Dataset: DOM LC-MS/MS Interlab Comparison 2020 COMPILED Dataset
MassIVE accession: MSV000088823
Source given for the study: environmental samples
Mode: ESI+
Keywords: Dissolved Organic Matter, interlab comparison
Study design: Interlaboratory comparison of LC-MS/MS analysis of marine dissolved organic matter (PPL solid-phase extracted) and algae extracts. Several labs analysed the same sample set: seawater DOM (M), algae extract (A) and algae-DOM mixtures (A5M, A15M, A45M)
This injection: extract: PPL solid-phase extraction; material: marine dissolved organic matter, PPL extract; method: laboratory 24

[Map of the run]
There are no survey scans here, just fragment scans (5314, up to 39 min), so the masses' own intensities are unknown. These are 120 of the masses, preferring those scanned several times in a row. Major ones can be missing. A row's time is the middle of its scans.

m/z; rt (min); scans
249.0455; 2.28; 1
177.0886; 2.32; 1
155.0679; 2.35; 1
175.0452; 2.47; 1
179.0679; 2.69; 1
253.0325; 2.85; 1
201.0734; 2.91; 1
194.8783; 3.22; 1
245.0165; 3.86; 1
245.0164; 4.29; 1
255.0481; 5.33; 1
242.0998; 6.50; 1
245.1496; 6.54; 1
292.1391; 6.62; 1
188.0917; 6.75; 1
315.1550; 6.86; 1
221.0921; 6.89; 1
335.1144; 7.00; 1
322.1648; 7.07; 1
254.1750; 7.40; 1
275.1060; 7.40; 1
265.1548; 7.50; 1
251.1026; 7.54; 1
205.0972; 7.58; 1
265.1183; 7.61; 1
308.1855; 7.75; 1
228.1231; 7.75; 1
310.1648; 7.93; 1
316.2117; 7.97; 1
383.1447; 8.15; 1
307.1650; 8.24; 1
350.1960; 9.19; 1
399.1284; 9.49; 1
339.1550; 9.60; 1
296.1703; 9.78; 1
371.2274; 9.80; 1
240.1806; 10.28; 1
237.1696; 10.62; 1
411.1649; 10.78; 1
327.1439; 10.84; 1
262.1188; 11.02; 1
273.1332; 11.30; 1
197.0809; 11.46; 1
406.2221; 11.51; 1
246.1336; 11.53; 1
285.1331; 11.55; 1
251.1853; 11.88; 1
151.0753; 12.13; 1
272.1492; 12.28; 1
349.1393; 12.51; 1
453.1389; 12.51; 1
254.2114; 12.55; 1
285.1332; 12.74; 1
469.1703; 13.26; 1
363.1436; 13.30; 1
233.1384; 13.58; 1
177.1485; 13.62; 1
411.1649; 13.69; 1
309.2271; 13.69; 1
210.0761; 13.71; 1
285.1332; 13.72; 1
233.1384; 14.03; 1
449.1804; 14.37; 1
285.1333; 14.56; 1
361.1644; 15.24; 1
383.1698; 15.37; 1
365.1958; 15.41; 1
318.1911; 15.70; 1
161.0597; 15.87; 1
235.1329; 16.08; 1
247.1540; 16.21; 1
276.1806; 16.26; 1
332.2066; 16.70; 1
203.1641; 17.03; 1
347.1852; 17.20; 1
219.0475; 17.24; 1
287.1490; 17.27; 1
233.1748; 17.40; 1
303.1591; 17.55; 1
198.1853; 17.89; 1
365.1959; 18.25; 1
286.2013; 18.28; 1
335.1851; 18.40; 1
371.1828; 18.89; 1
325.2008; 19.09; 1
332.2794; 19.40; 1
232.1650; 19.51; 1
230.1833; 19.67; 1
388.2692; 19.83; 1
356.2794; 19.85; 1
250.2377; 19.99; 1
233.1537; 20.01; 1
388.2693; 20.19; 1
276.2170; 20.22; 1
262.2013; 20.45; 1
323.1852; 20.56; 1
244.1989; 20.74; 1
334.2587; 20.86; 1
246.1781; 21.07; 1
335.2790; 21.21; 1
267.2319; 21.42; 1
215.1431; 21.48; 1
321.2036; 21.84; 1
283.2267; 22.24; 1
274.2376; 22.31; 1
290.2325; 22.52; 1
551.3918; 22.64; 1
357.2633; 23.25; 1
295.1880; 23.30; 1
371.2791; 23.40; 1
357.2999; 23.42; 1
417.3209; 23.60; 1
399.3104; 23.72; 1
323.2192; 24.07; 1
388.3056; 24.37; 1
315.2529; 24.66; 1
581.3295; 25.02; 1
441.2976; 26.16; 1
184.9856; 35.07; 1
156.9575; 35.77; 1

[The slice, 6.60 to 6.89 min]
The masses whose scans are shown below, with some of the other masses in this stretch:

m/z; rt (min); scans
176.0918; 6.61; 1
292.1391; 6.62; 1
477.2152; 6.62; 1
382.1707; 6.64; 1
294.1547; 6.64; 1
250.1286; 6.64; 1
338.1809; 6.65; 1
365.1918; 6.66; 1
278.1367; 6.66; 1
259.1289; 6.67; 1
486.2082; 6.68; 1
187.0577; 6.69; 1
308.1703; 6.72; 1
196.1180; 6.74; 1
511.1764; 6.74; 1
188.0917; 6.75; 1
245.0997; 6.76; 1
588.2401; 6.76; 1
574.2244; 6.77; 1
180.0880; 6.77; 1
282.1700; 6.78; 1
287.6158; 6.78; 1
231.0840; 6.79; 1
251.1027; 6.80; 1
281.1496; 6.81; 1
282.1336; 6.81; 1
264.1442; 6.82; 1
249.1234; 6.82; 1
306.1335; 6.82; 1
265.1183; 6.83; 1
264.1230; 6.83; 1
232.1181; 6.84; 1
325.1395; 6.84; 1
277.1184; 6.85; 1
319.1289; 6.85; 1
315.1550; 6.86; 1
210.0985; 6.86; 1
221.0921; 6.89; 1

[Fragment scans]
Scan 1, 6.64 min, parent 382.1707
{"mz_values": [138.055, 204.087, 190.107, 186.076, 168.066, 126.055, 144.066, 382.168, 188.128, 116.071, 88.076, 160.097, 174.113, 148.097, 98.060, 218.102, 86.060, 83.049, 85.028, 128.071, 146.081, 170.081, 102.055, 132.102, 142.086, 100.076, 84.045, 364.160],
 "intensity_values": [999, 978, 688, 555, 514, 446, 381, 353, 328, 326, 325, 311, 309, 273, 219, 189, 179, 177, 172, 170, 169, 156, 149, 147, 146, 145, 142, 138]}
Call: Tentatively alpha-Fucp-(1->3)-GlcpNAcOMe, COC1OC(CO)C(O)C(OC2OC(C)C(O)C(O)C2O)C1NC(C)=O or a related isomer (C15H27NO10, [M+H]+). Class: Organooxygen compounds.
Peaks:
- 83.049 = C5H7O+
- 84.045 = C4H6NO+
- 85.028 = C4H5O2+
- 86.060 = C4H8NO+
- 88.076 = C4H10NO+
- 98.060 = C5H8NO+
- 100.076 = C5H10NO+
- 102.055 = C4H8NO2+
- 116.071 = C5H10NO2+
- 126.055 = C6H8NO2+
- 128.071 = C6H10NO2+
- 132.102 = C6H14NO2+
- 138.055 = C7H8NO2+
- 142.086 = C7H12NO2+
- 144.066 = C6H10NO3+
- 146.081 = C6H12NO3+
- 148.097 = C6H14NO3+
- 160.097 = C7H14NO3+
- 168.066 = C8H10NO3+
- 170.081 = C8H12NO3+
- 174.113 = C8H16NO3+
- 186.076 = C8H12NO4+
- 188.128 = C9H18NO3+
- 190.107 = C8H16NO4+
- 204.087 = C8H14NO5+
- 218.102 = C9H16NO5+
- 364.160 = C15H26NO9+
- 382.168 = precursor

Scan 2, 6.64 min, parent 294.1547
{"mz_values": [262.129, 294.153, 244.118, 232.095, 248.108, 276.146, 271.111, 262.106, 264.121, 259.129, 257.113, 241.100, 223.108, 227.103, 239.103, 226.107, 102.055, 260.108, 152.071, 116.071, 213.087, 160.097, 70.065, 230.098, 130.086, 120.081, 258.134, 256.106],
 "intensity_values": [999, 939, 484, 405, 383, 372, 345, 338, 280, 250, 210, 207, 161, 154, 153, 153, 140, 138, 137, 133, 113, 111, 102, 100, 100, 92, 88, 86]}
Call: Ion C12H24NO7+, likely [M+H]+ of C12H23NO7; structure open.
Peaks:
- 70.065 = C4H8N+
- 102.055 = C4H8NO2+
- 116.071 = C5H10NO2+
- 120.081 = C8H10N+
- 130.086 = C6H12NO2+
- 152.071 = C8H10NO2+
- 160.097 = C7H14NO3+
- 226.107 = C11H16NO4+
- 244.118 = C11H18NO5+
- 258.134 = C12H20NO5+
- 262.129 = C11H20NO6+
- 294.153 = precursor

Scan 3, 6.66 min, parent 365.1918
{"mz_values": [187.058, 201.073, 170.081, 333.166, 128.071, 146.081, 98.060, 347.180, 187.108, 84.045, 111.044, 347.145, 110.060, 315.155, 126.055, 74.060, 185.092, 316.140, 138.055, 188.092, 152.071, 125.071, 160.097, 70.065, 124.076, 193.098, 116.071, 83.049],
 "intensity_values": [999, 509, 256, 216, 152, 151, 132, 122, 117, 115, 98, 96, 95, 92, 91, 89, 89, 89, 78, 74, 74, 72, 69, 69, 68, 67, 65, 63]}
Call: Ion formula probably C15H29N2O8+. This ion alone may not settle the call.

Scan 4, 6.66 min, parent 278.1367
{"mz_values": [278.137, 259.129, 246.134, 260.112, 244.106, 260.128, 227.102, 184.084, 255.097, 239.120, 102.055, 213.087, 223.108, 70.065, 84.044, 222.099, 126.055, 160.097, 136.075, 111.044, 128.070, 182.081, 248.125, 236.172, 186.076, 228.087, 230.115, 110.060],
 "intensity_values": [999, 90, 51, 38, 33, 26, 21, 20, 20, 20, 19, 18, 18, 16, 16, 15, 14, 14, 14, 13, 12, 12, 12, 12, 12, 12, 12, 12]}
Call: Precursor loses CH2O to 248.125. By mass alone: 160.097 C7H14NO3+, 136.075 C8H10NO+, 128.070 C6H10NO2+, 126.055 C6H8NO2+, 111.044 C6H7O2+, 110.060 C6H8NO+, 102.055 C4H8NO2+, 84.044 C4H6NO+, 70.065 C4H8N+. No confident formula. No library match.

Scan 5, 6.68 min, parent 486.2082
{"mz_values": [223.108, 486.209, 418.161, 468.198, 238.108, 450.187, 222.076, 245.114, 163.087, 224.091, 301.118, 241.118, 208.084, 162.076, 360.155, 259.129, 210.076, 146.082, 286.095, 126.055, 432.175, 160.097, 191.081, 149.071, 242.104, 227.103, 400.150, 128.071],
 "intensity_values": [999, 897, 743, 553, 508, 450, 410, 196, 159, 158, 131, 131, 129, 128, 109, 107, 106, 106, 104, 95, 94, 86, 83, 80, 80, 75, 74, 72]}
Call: Precursor loses H2O to 468.198, 2 H2O to 450.187. By mass alone: 162.076 C6H12NO4+, 160.097 C7H14NO3+, 146.082 C6H12NO3+, 128.071 C6H10NO2+, 126.055 C6H8NO2+. Ranked ion formulas (unconfirmed): C21H32N3O10+ 0.44. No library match.

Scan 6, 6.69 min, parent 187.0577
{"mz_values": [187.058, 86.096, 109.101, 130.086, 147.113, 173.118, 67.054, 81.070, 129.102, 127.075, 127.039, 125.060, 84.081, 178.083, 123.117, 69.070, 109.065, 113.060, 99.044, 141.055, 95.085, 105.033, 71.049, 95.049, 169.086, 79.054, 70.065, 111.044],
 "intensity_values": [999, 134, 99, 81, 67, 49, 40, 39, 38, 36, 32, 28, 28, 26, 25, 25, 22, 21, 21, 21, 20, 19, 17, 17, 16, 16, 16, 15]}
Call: By mass alone: 71.049 C4H7O+. No confident formula. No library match.

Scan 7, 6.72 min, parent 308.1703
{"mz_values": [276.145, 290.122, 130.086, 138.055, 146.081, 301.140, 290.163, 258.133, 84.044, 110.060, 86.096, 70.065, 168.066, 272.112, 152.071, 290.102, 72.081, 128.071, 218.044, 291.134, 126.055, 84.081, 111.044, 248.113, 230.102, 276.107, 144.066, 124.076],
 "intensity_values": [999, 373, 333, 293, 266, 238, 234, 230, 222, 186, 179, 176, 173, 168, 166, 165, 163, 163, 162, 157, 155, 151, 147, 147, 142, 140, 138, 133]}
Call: Ion formula probably C13H26NO7+.
Peaks:
- 70.065 = C4H8N+
- 72.081 = C4H10N+
- 84.044 = C4H6NO+
- 84.081 = C5H10N+
- 86.096 = C5H12N+
- 110.060 = C6H8NO+
- 111.044 = C6H7O2+
- 124.076 = C7H10NO+
- 126.055 = C6H8NO2+
- 128.071 = C6H10NO2+
- 130.086 = C6H12NO2+
- 138.055 = C7H8NO2+
- 144.066 = C6H10NO3+
- 146.081 = C6H12NO3+
- 152.071 = C8H10NO2+
- 168.066 = C8H10NO3+
- 230.102 = C10H16NO5+
- 248.113 = C10H18NO6+
- 258.133 = C12H20NO5+
- 276.145 = C12H22NO6+

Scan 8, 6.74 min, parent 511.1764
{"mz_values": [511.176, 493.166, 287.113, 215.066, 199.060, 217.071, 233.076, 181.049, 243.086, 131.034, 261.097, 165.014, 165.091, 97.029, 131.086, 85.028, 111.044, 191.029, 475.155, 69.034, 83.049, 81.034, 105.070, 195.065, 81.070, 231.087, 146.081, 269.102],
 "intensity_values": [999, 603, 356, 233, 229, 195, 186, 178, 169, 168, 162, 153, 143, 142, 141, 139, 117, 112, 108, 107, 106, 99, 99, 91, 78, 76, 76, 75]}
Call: Precursor loses H2O to 493.166, 2 H2O to 475.155. By mass alone: 165.091 C10H13O2+, 146.081 C6H12NO3+, 131.086 C10H11+, 131.034 C5H7O4+, 111.044 C6H7O2+, 105.070 C8H9+, 97.029 C5H5O2+, 85.028 C4H5O2+, 83.049 C5H7O+, 81.070 C6H9+, 81.034 C5H5O+, 69.034 C4H5O+. No confident formula. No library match.

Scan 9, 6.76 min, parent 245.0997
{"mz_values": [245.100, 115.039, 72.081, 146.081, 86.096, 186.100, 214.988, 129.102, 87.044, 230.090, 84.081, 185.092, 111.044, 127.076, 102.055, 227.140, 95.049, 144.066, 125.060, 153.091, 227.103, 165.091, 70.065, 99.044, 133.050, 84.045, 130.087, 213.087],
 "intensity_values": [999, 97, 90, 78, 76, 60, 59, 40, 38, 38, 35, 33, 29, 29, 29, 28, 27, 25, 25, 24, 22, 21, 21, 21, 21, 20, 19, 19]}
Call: By mass alone: 133.050 C5H9O4+, 129.102 C6H13N2O+, 102.055 C4H8NO2+, 95.049 C6H7O+, 87.044 C4H7O2+, 86.096 C5H12N+, 84.081 C5H10N+, 84.045 C4H6NO+, 72.081 C4H10N+, 70.065 C4H8N+. No confident formula. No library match.

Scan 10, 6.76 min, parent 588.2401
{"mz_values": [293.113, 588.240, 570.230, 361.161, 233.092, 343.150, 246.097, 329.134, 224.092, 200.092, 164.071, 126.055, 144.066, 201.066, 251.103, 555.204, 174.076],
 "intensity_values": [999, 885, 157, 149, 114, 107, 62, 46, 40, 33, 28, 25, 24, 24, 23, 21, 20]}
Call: Precursor loses H2O to 570.230. Ranked ion formulas (unconfirmed): C25H38N3O13+ 0.46. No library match.

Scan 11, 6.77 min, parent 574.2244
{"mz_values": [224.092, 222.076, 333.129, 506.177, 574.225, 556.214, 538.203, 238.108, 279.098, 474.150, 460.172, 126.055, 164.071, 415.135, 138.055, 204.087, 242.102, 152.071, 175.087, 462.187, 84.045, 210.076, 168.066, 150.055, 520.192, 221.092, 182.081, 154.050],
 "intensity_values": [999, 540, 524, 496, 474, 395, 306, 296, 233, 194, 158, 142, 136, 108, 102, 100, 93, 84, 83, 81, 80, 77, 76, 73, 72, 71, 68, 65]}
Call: Precursor loses H2O to 556.214, 2 H2O to 538.203. Ranked ion formulas (unconfirmed): C24H36N3O13+ 0.51. If right, neutral C24H35N3O13, [M+H]+. Assuming C24H36N3O13+: assigned product ions: 556.214 C24H34N3O12+, 538.203 C24H32N3O11+, 520.192 C24H30N3O10+, 506.177 C23H28N3O10+, 474.150 C22H24N3O9+, 462.187 C22H28N3O8+, 460.172 C22H26N3O8+, 415.135 C17H23N2O10+, 333.129 C13H21N2O8+, 279.098 C13H15N2O5+, 242.102 C11H16NO5+, 238.108 C12H16NO4+, 224.092 C11H14NO4+, 222.076 C11H12NO4+, 221.092 C11H13N2O3+, 210.076 C10H12NO4+, 204.087 C8H14NO5+, 182.081 C9H12NO3+, 175.087 C10H11N2O+, 168.066 C8H10NO3+, 164.071 C9H10NO2+, 154.050 C7H8NO3+, 152.071 C8H10NO2+, 150.055 C8H8NO2+, 138.055 C7H8NO2+, 126.055 C6H8NO2+, 84.045 C4H6NO+. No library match.

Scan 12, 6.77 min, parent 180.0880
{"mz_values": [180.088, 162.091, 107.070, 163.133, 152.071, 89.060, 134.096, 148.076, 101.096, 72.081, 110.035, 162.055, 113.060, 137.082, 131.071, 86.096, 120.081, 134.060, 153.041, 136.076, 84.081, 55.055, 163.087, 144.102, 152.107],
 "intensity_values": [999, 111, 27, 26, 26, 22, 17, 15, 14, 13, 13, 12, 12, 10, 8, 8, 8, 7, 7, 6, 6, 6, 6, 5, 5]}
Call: Ion formula probably C7H10N5O+. This spectrum alone may not be enough to confirm it.

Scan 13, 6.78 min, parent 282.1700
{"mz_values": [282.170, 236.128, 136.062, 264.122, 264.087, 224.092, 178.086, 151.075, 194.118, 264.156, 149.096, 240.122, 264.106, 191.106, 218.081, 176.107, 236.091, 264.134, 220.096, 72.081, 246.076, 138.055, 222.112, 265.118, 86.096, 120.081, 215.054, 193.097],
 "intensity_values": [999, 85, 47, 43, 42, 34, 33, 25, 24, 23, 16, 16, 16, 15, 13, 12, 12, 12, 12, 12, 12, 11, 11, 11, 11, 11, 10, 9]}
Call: Composition C15H24NO4+; not identified further. A better scan would help confirm this.
Peaks:
- 72.081 = C4H10N+
- 86.096 = C5H12N+
- 120.081 = C8H10N+
- 138.055 = C7H8NO2+
- 149.096 = C10H13O+
- 151.075 = C9H11O2+
- 176.107 = C11H14NO+
- 178.086 = C10H12NO2+
- 191.106 = C12H15O2+
- 194.118 = C11H16NO2+
- 220.096 = C12H14NO3+
- 222.112 = C12H16NO3+
- 224.092 = C11H14NO4+
- 236.128 = C13H18NO3+
- 282.170 = precursor

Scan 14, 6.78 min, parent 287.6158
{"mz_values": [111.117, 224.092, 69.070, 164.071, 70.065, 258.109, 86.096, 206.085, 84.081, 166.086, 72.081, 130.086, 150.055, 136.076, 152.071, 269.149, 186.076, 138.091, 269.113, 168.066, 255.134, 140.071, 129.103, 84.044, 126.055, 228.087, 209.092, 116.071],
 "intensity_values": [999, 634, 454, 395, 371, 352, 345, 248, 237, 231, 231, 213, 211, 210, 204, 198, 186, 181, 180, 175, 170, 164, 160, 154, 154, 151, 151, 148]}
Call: By mass alone: 86.096 C5H12N+, 84.081 C5H10N+, 84.044 C4H6NO+, 72.081 C4H10N+, 70.065 C4H8N+, 69.070 C5H9+. No confident formula. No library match.

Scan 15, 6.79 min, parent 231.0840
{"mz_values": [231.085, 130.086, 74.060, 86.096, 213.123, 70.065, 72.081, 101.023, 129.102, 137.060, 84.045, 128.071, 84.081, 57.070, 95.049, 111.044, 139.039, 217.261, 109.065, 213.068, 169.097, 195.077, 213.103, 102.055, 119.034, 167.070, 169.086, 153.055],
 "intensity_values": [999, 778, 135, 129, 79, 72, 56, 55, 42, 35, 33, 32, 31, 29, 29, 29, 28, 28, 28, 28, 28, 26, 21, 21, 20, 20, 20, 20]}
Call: By mass alone: 74.060 C3H8NO+, 72.081 C4H10N+, 70.065 C4H8N+. No confident formula. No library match.

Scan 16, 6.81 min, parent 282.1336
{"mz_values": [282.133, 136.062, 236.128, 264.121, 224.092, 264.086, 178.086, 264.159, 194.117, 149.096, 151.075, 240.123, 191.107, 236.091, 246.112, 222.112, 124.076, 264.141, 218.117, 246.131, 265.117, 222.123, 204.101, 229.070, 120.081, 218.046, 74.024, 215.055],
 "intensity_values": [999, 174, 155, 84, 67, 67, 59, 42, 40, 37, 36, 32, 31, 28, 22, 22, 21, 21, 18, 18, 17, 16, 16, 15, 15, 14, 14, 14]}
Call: Ion C14H20NO5+, likely [M+H]+ of C14H19NO5; structure open.
Peaks:
- 74.024 = C2H4NO2+
- 120.081 = C8H10N+
- 124.076 = C7H10NO+
- 149.096 = C10H13O+
- 151.075 = C9H11O2+
- 178.086 = C10H12NO2+
- 191.107 = C12H15O2+
- 194.117 = C11H16NO2+
- 204.101 = C12H14NO2+
- 218.117 = C13H16NO2+
- 222.112 = C12H16NO3+
- 224.092 = C11H14NO4+
- 236.128 = C13H18NO3+
- 240.123 = C12H18NO4+
- 246.112 = C14H16NO3+
- 282.133 = precursor

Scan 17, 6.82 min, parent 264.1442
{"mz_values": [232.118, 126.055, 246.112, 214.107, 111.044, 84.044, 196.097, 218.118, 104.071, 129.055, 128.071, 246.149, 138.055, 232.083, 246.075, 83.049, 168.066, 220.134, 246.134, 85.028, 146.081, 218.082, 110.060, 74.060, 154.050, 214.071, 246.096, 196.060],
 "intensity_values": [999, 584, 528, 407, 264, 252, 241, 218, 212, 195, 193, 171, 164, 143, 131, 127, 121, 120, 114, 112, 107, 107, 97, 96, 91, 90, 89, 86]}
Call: Ion formula probably C11H22NO6+.
Peaks:
- 74.060 = C3H8NO+
- 83.049 = C5H7O+
- 84.044 = C4H6NO+
- 85.028 = C4H5O2+
- 104.071 = C4H10NO2+
- 110.060 = C6H8NO+
- 111.044 = C6H7O2+
- 126.055 = C6H8NO2+
- 128.071 = C6H10NO2+
- 129.055 = C6H9O3+
- 138.055 = C7H8NO2+
- 146.081 = C6H12NO3+
- 168.066 = C8H10NO3+
- 196.097 = C10H14NO3+
- 214.107 = C10H16NO4+
- 232.118 = C10H18NO5+
- 246.134 = C11H20NO5+

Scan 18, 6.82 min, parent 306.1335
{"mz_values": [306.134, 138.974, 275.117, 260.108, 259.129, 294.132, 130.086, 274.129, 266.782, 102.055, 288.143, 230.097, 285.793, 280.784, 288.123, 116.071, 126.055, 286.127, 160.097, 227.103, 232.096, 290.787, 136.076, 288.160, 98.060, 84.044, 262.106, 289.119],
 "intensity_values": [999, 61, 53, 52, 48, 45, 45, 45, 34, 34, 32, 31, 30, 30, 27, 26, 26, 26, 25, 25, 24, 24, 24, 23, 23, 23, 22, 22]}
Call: Ion formula probably C16H20NO5+. This spectrum alone may not be enough to confirm it.

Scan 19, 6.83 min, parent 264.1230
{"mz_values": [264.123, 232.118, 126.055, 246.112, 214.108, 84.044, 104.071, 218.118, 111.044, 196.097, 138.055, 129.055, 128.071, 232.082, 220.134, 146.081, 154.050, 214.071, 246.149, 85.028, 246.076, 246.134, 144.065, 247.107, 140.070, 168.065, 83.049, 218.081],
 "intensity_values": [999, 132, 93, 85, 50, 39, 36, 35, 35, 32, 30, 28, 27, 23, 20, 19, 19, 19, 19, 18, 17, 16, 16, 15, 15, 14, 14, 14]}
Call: Composition C14H18NO4+; not identified further.
Peaks:
- 83.049 = C5H7O+
- 84.044 = C4H6NO+
- 85.028 = C4H5O2+
- 104.071 = C4H10NO2+
- 111.044 = C6H7O2+
- 126.055 = C6H8NO2+
- 128.071 = C6H10NO2+
- 129.055 = C6H9O3+
- 138.055 = C7H8NO2+
- 140.070 = C7H10NO2+
- 144.065 = C6H10NO3+
- 146.081 = C6H12NO3+
- 154.050 = C7H8NO3+
- 168.065 = C8H10NO3+
- 196.097 = C10H14NO3+
- 214.108 = C10H16NO4+
- 218.081 = C12H12NO3+
- 218.118 = C13H16NO2+
- 220.134 = C13H18NO2+
- 246.112 = C14H16NO3+
- 264.123 = precursor

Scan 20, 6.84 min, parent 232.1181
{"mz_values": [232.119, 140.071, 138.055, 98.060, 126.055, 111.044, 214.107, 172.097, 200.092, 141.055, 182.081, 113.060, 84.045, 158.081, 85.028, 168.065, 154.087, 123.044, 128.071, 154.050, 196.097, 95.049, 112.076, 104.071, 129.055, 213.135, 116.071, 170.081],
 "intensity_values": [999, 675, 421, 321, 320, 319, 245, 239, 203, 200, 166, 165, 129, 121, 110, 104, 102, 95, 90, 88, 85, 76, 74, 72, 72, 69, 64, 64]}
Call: Precursor loses H2O to 214.107, CH4O to 200.092, C2H4O2 to 172.097, C3H9NO2 to 141.055. By mass alone: 172.097 C8H14NO3+, 170.081 C8H12NO3+, 158.081 C7H12NO3+, 154.087 C8H12NO2+, 141.055 C7H9O3+, 140.071 C7H10NO2+, 129.055 C6H9O3+, 128.071 C6H10NO2+, 126.055 C6H8NO2+, 116.071 C5H10NO2+, 113.060 C6H9O2+, 112.076 C6H10NO+, 111.044 C6H7O2+, 104.071 C4H10NO2+, 98.060 C5H8NO+, 95.049 C6H7O+, 85.028 C4H5O2+, 84.045 C4H6NO+. No confident formula. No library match.

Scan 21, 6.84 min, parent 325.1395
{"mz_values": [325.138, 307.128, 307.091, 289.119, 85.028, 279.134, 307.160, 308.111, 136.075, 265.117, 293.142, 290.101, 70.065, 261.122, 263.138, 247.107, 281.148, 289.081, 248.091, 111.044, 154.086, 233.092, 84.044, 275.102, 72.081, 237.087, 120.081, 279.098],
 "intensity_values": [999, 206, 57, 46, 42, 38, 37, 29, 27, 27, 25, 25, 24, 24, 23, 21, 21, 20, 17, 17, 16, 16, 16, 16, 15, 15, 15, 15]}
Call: Ion C15H21N2O6+, likely [M+H]+ of C15H20N2O6; structure open.
Peaks:
- 70.065 = C4H8N+
- 72.081 = C4H10N+
- 84.044 = C4H6NO+
- 85.028 = C4H5O2+
- 111.044 = C6H7O2+
- 120.081 = C8H10N+
- 136.075 = C8H10NO+
- 154.086 = C8H12NO2+
- 233.092 = C12H13N2O3+
- 237.087 = C11H13N2O4+
- 247.107 = C13H15N2O3+
- 279.098 = C13H15N2O5+
- 279.134 = C14H19N2O4+
- 289.119 = C15H17N2O4+
- 307.128 = C15H19N2O5+
- 325.138 = precursor

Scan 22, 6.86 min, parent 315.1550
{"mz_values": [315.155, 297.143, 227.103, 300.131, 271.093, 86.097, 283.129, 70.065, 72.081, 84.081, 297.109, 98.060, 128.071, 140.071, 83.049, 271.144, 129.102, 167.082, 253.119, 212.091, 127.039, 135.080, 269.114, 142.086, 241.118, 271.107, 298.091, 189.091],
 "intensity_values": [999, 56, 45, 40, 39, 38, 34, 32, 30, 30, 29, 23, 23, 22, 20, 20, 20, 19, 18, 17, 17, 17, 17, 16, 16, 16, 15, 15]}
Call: Composition C14H23N2O6+; not identified further.
Peaks:
- 70.065 = C4H8N+
- 72.081 = C4H10N+
- 83.049 = C5H7O+
- 84.081 = C5H10N+
- 86.097 = C5H12N+
- 98.060 = C5H8NO+
- 127.039 = C6H7O3+
- 128.071 = C6H10NO2+
- 129.102 = C6H13N2O+
- 135.080 = C9H11O+
- 140.071 = C7H10NO2+
- 142.086 = C7H12NO2+
- 167.082 = C8H11N2O2+
- 189.091 = C12H13O2+
- 212.091 = C10H14NO4+
- 227.103 = C10H15N2O4+
- 241.118 = C11H17N2O4+
- 253.119 = C12H17N2O4+
- 269.114 = C12H17N2O5+
- 271.093 = C11H15N2O6+
- 283.129 = C13H19N2O5+
- 300.131 = C13H20N2O6+•
- 315.155 = precursor

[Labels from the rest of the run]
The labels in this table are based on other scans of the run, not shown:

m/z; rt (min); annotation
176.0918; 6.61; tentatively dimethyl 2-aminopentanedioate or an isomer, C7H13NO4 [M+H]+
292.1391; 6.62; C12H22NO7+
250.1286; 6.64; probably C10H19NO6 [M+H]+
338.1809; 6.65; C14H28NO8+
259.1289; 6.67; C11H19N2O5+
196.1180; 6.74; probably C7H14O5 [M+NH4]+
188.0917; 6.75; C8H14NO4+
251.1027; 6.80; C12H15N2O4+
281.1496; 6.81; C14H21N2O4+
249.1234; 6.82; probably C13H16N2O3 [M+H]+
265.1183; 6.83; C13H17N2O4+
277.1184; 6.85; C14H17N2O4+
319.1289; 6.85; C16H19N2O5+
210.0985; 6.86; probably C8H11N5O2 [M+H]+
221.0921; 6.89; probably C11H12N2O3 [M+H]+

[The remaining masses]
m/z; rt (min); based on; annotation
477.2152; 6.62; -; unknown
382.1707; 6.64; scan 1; tentatively alpha-Fucp-(1->3)-GlcpNAcOMe or an isomer, C15H27NO10 [M+H]+
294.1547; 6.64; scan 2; probably C12H23NO7 [M+H]+
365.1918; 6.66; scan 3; tentatively C15H29N2O8+
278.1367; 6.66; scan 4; unknown
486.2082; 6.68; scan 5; unknown
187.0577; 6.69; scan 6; unknown
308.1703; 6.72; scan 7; tentatively C13H26NO7+
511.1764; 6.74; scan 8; unknown
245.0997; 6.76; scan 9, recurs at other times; unknown (perhaps background, or a peak's tail)
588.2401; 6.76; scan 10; unknown
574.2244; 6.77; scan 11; unknown
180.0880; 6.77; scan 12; tentatively C7H10N5O+
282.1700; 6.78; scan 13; probably C15H24NO4+
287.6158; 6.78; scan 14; unknown
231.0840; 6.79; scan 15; unknown
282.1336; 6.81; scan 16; probably C14H19NO5 [M+H]+
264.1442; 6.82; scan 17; tentatively C11H22NO6+
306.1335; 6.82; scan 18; tentatively C16H20NO5+
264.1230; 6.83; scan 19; C14H18NO4+
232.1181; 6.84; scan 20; unknown
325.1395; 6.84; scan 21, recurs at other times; probably C15H20N2O6 [M+H]+ (perhaps background, or a peak's tail)
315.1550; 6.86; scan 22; C14H23N2O6+